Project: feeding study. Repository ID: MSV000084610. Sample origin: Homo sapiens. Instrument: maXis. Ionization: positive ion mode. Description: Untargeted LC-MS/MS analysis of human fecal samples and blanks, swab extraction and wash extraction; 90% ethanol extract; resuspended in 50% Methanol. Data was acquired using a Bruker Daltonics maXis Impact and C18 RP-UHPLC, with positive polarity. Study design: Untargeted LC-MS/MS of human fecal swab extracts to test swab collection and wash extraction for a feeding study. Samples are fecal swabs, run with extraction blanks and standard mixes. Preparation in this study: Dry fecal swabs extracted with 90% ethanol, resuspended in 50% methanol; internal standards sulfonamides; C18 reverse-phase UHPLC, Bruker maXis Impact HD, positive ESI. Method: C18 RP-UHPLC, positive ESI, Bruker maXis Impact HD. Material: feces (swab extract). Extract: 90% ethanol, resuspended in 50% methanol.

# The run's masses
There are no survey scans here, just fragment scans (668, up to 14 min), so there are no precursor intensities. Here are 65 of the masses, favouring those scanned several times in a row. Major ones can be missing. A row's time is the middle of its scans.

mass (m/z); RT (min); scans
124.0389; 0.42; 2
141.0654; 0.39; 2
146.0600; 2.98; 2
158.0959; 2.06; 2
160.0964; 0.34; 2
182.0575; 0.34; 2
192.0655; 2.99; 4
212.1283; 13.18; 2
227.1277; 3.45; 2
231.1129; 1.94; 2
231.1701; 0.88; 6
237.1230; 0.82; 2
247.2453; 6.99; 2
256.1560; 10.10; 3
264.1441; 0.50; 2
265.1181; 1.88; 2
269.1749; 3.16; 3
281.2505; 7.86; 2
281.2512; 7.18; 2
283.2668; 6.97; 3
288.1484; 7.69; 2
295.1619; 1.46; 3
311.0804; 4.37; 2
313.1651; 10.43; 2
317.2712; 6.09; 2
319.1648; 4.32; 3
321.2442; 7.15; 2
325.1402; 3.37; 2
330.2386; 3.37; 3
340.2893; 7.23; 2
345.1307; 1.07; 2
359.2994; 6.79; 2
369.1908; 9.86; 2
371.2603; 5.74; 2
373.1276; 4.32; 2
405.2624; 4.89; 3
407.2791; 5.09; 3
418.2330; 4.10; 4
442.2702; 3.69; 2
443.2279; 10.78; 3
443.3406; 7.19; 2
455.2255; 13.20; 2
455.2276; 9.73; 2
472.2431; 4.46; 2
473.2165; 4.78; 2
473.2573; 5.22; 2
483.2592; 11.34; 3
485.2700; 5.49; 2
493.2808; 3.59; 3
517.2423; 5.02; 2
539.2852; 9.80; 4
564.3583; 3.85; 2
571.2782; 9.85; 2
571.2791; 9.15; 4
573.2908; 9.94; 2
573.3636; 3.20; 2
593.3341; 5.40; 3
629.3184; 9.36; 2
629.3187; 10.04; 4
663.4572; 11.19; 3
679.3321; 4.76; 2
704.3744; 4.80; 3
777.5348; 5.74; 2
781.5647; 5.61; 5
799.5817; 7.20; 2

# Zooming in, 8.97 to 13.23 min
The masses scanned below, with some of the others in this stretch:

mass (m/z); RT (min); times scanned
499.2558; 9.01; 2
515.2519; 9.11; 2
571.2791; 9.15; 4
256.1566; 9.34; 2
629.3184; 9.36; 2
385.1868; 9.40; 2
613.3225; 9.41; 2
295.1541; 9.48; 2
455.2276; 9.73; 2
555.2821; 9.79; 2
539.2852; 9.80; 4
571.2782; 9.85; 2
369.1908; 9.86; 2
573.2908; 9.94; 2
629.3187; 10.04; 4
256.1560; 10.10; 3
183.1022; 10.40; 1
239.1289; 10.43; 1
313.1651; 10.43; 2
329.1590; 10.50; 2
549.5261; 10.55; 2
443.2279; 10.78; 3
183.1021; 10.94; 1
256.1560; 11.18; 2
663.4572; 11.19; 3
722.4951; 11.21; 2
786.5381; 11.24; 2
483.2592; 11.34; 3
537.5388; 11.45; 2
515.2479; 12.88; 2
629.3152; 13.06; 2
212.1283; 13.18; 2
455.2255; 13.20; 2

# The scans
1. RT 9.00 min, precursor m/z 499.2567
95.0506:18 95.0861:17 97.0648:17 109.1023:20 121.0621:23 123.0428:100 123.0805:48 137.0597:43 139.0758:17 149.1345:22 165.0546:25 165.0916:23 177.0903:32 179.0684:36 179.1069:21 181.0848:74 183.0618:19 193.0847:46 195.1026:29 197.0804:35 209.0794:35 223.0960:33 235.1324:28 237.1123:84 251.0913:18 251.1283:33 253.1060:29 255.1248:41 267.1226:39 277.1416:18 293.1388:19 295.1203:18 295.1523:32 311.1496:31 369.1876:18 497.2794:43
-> Tentative composition C23H40NaO10+.
Peak formulas, by exact mass: m/z 95.0506 C6H7O+ | m/z 95.0861 C7H11+ | m/z 97.0648 C6H9O+ | m/z 109.1023 C8H13+ | m/z 121.0621 C6H10NaO+ | m/z 137.0597 C8H9O2+ | m/z 139.0758 C8H11O2+ | m/z 165.0546 C9H9O3+ | m/z 165.0916 C10H13O2+ | m/z 179.1069 C11H15O2+ | m/z 183.0618 C7H12NaO4+ | m/z 195.1026 C11H15O3+ | m/z 237.1123 C13H17O4+ | m/z 251.1283 C14H19O4+ | m/z 255.1248 C13H19O5+ | m/z 277.1416 C14H22NaO4+ | m/z 293.1388 C14H22NaO5+

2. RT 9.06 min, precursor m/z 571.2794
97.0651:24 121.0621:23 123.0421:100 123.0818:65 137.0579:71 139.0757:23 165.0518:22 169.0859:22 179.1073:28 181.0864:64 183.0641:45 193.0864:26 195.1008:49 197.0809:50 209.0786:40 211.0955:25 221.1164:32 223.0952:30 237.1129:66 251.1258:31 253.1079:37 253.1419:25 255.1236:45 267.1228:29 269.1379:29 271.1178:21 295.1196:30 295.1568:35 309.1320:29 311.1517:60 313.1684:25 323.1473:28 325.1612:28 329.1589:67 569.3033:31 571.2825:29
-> Candidate ion formulas, none certain: C28H43O12+ 0.11.

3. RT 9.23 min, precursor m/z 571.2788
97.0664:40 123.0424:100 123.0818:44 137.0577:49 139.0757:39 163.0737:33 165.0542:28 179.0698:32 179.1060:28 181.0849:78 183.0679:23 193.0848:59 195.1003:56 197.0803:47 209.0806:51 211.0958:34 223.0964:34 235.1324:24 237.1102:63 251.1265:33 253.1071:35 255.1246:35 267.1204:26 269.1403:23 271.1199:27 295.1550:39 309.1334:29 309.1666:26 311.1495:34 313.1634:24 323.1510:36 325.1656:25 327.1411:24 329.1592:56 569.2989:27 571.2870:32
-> Small ions: 97.0664 C6H9O+. Candidate ion formulas, none certain: C28H43O12+ 0.17.

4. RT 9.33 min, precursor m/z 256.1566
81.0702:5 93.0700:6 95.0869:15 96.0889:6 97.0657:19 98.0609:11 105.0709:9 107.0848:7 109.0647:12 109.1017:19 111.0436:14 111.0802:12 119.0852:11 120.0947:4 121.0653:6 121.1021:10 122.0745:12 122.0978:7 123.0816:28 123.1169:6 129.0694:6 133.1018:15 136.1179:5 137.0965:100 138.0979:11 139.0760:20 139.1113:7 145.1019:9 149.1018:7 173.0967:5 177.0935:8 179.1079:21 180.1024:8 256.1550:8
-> The ion is C13H22NO4+.
Peak formulas, by exact mass: m/z 81.0702 C6H9+ | m/z 93.0700 C7H9+ | m/z 95.0869 C7H11+ | m/z 97.0657 C6H9O+ | m/z 98.0609 C5H8NO+ | m/z 105.0709 C8H9+ | m/z 107.0848 C8H11+ | m/z 109.0647 C7H9O+ | m/z 109.1017 C8H13+ | m/z 111.0436 C6H7O2+ | m/z 111.0802 C7H11O+ | m/z 119.0852 C9H11+ | m/z 121.0653 C8H9O+ | m/z 122.0978 C8H12N+ | m/z 123.1169 C9H15+ | m/z 129.0694 C10H9+ | m/z 133.1018 C10H13+ | m/z 137.0965 C9H13O+ | m/z 139.0760 C8H11O2+ | m/z 139.1113 C9H15O+ | m/z 145.1019 C11H13+ | m/z 173.0967 C12H13O+ | m/z 179.1079 C11H15O2+ | m/z 180.1024 C10H14NO2+ | m/z 256.1550 C13H22NO4+ (precursor)

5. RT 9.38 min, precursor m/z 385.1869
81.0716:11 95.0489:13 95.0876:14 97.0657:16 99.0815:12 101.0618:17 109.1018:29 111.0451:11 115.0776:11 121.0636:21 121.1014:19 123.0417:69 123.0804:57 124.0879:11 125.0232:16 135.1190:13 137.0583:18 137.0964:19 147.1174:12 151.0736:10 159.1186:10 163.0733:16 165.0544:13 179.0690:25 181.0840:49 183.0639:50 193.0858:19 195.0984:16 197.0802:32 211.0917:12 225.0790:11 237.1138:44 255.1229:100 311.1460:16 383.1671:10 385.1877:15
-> Small ions: 109.1018 C8H13+, 81.0716 C6H9+. Candidate ion formulas, none certain: C20H25N4O4+ 0.37.

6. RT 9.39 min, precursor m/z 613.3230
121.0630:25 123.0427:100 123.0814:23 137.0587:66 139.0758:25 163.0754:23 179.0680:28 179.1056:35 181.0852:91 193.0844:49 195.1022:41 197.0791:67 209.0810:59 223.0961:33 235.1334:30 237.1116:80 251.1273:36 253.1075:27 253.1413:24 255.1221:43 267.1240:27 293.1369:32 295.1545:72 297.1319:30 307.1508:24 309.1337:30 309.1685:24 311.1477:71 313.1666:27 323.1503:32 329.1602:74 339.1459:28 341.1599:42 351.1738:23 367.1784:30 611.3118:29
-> Candidate ion formulas, none certain: C31H49O12+ 0.18.

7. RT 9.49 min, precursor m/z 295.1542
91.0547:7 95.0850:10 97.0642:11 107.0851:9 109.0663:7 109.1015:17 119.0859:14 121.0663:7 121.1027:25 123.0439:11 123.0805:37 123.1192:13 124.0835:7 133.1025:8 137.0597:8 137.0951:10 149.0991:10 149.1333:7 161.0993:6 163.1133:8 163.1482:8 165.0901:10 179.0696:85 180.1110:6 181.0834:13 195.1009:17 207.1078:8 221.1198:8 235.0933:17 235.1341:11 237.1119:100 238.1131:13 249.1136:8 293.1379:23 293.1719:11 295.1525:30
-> Neutral losses: C2H4O2 to 235.1341. Small ions: 149.1333 C11H17+, 119.0859 C9H11+, 109.1015 C8H13+, 109.0663 C7H9O+. Candidate ion formulas, none certain: C16H23O5+ 0.45.

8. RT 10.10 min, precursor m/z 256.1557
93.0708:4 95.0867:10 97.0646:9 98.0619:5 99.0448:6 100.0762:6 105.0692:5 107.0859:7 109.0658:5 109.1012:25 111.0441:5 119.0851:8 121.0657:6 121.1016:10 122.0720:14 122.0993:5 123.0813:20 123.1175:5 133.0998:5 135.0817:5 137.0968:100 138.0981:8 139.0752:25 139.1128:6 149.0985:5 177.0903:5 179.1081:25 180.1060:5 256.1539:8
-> The ion is C13H22NO4+.
Peak formulas, by exact mass: m/z 93.0708 C7H9+ | m/z 95.0867 C7H11+ | m/z 97.0646 C6H9O+ | m/z 99.0448 C5H7O2+ | m/z 100.0762 C5H10NO+ | m/z 105.0692 C8H9+ | m/z 107.0859 C8H11+ | m/z 109.0658 C7H9O+ | m/z 109.1012 C8H13+ | m/z 111.0441 C6H7O2+ | m/z 119.0851 C9H11+ | m/z 121.0657 C8H9O+ | m/z 123.1175 C9H15+ | m/z 133.0998 C10H13+ | m/z 135.0817 C9H11O+ | m/z 137.0968 C9H13O+ | m/z 139.0752 C8H11O2+ | m/z 139.1128 C9H15O+ | m/z 177.0903 C11H13O2+ | m/z 179.1081 C11H15O2+ | m/z 256.1539 C13H22NO4+ (precursor)

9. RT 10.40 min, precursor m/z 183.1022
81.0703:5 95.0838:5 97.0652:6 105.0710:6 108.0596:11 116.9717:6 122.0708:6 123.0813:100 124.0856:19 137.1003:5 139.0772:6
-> The ion is C10H15O3+.
Peak formulas, by exact mass: m/z 81.0703 C6H9+ | m/z 95.0838 C7H11+ | m/z 97.0652 C6H9O+ | m/z 105.0710 C8H9+

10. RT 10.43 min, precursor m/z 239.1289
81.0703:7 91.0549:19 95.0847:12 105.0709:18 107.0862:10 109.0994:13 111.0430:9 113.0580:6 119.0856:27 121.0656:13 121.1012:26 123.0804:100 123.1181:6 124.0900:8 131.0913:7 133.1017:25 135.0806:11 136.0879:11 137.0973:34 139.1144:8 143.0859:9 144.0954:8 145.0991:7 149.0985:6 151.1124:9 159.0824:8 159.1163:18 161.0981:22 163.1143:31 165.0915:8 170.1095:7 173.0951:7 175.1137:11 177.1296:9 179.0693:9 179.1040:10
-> The ion is C13H19O4+.
Peak formulas, by exact mass: m/z 81.0703 C6H9+ | m/z 91.0549 C7H7+ | m/z 95.0847 C7H11+ | m/z 105.0709 C8H9+ | m/z 107.0862 C8H11+ | m/z 109.0994 C8H13+ | m/z 111.0430 C6H7O2+ | m/z 113.0580 C6H9O2+ | m/z 119.0856 C9H11+ | m/z 121.0656 C8H9O+ | m/z 123.1181 C9H15+ | m/z 133.1017 C10H13+ | m/z 135.0806 C9H11O+ | m/z 137.0973 C9H13O+ | m/z 143.0859 C11H11+ | m/z 151.1124 C10H15O+ | m/z 159.1163 C12H15+ | m/z 165.0915 C10H13O2+ | m/z 173.0951 C12H13O+ | m/z 179.0693 C10H11O3+
Candidates for C13H18O4 [M+H]+, with the chance of each: 0.12 CC12C=CC3(OO1)C(C)(C)CCC(=O)C3(C)O2 | 0.88 not listed

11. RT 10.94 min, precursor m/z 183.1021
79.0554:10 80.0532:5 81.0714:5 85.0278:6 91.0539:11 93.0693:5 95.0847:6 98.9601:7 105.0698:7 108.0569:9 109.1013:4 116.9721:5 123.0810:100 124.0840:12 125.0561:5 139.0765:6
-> The ion is C10H15O3+.
Peak formulas, by exact mass: m/z 79.0554 C6H7+ | m/z 81.0714 C6H9+ | m/z 85.0278 C4H5O2+ | m/z 91.0539 C7H7+ | m/z 93.0693 C7H9+ | m/z 95.0847 C7H11+ | m/z 105.0698 C8H9+ | m/z 109.1013 C8H13+ | m/z 139.0765 C8H11O2+

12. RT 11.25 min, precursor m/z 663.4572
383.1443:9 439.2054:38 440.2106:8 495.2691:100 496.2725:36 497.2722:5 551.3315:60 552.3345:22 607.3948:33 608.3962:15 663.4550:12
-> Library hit: Tris(2,4-di-tert-butylphenyl)phosphate; C42H63O4P; [M+H]+; CC(C)(C)c1ccc(OP(=O)(Oc2ccc(C(C)(C)C)cc2C(C)(C)C)Oc2ccc(C(C)(C)C)cc2C(C)(C)C)c(C(C)(C)C)c1. Compound class: Organic acids and derivatives / Organic phosphoric acids and derivatives.
Peak formulas, by exact mass: m/z 383.1443 C22H24O4P+ | m/z 439.2054 C26H32O4P+ | m/z 495.2691 C30H40O4P+ | m/z 551.3315 C34H48O4P+ | m/z 607.3948 C38H56O4P+ | m/z 663.4550 C42H64O4P+ (precursor)

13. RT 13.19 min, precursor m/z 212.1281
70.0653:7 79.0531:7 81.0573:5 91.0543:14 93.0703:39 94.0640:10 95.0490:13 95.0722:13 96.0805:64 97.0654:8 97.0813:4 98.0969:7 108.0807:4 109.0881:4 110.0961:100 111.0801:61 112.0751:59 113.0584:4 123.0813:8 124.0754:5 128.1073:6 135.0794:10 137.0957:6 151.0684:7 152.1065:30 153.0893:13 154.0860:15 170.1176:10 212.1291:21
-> The ion is C11H18NO3+.
Peak formulas, by exact mass: m/z 70.0653 C4H8N+ | m/z 79.0531 C6H7+ | m/z 91.0543 C7H7+ | m/z 93.0703 C7H9+ | m/z 94.0640 C6H8N+ | m/z 95.0490 C6H7O+ | m/z 96.0805 C6H10N+ | m/z 97.0654 C6H9O+ | m/z 98.0969 C6H12N+ | m/z 108.0807 C7H10N+ | m/z 110.0961 C7H12N+ | m/z 111.0801 C7H11O+ | m/z 112.0751 C6H10NO+ | m/z 113.0584 C6H9O2+ | m/z 124.0754 C7H10NO+ | m/z 128.1073 C7H14NO+ | m/z 135.0794 C9H11O+ | m/z 137.0957 C9H13O+ | m/z 152.1065 C9H14NO+ | m/z 153.0893 C9H13O2+ | m/z 154.0860 C8H12NO2+ | m/z 170.1176 C9H16NO2+ | m/z 212.1291 C11H18NO3+ (precursor)

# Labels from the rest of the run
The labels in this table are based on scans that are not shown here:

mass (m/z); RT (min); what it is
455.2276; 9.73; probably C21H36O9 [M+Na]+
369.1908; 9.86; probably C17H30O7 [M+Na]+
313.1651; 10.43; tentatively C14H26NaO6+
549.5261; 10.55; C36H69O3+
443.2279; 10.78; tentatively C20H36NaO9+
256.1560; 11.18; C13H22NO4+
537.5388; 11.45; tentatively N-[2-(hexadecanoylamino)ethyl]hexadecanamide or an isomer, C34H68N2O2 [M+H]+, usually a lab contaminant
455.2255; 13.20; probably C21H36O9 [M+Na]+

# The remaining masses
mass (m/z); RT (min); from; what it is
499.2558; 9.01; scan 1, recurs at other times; tentatively C23H40NaO10+ (perhaps background, or a peak's tail)
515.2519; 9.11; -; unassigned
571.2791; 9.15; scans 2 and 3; unassigned
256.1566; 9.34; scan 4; C13H22NO4+
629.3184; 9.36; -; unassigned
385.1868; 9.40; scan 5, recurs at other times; unassigned (perhaps background, or a peak's tail)
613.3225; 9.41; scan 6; unassigned
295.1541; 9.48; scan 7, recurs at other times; unassigned (perhaps background, or a peak's tail)
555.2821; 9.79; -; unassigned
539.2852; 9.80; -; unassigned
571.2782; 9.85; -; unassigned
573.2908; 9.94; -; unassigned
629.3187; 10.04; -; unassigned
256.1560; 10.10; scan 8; C13H22NO4+
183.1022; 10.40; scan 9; C10H15O3+
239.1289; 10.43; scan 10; C13H19O4+
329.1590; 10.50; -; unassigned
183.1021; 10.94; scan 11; C10H15O3+
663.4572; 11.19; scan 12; putatively Tris(2,4-di-tert-butylphenyl)phosphate, C42H63O4P [M+H]+, usually a lab contaminant
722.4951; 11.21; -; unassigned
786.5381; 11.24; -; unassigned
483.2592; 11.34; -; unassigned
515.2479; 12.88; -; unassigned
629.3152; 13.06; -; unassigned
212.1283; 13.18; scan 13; C11H18NO3+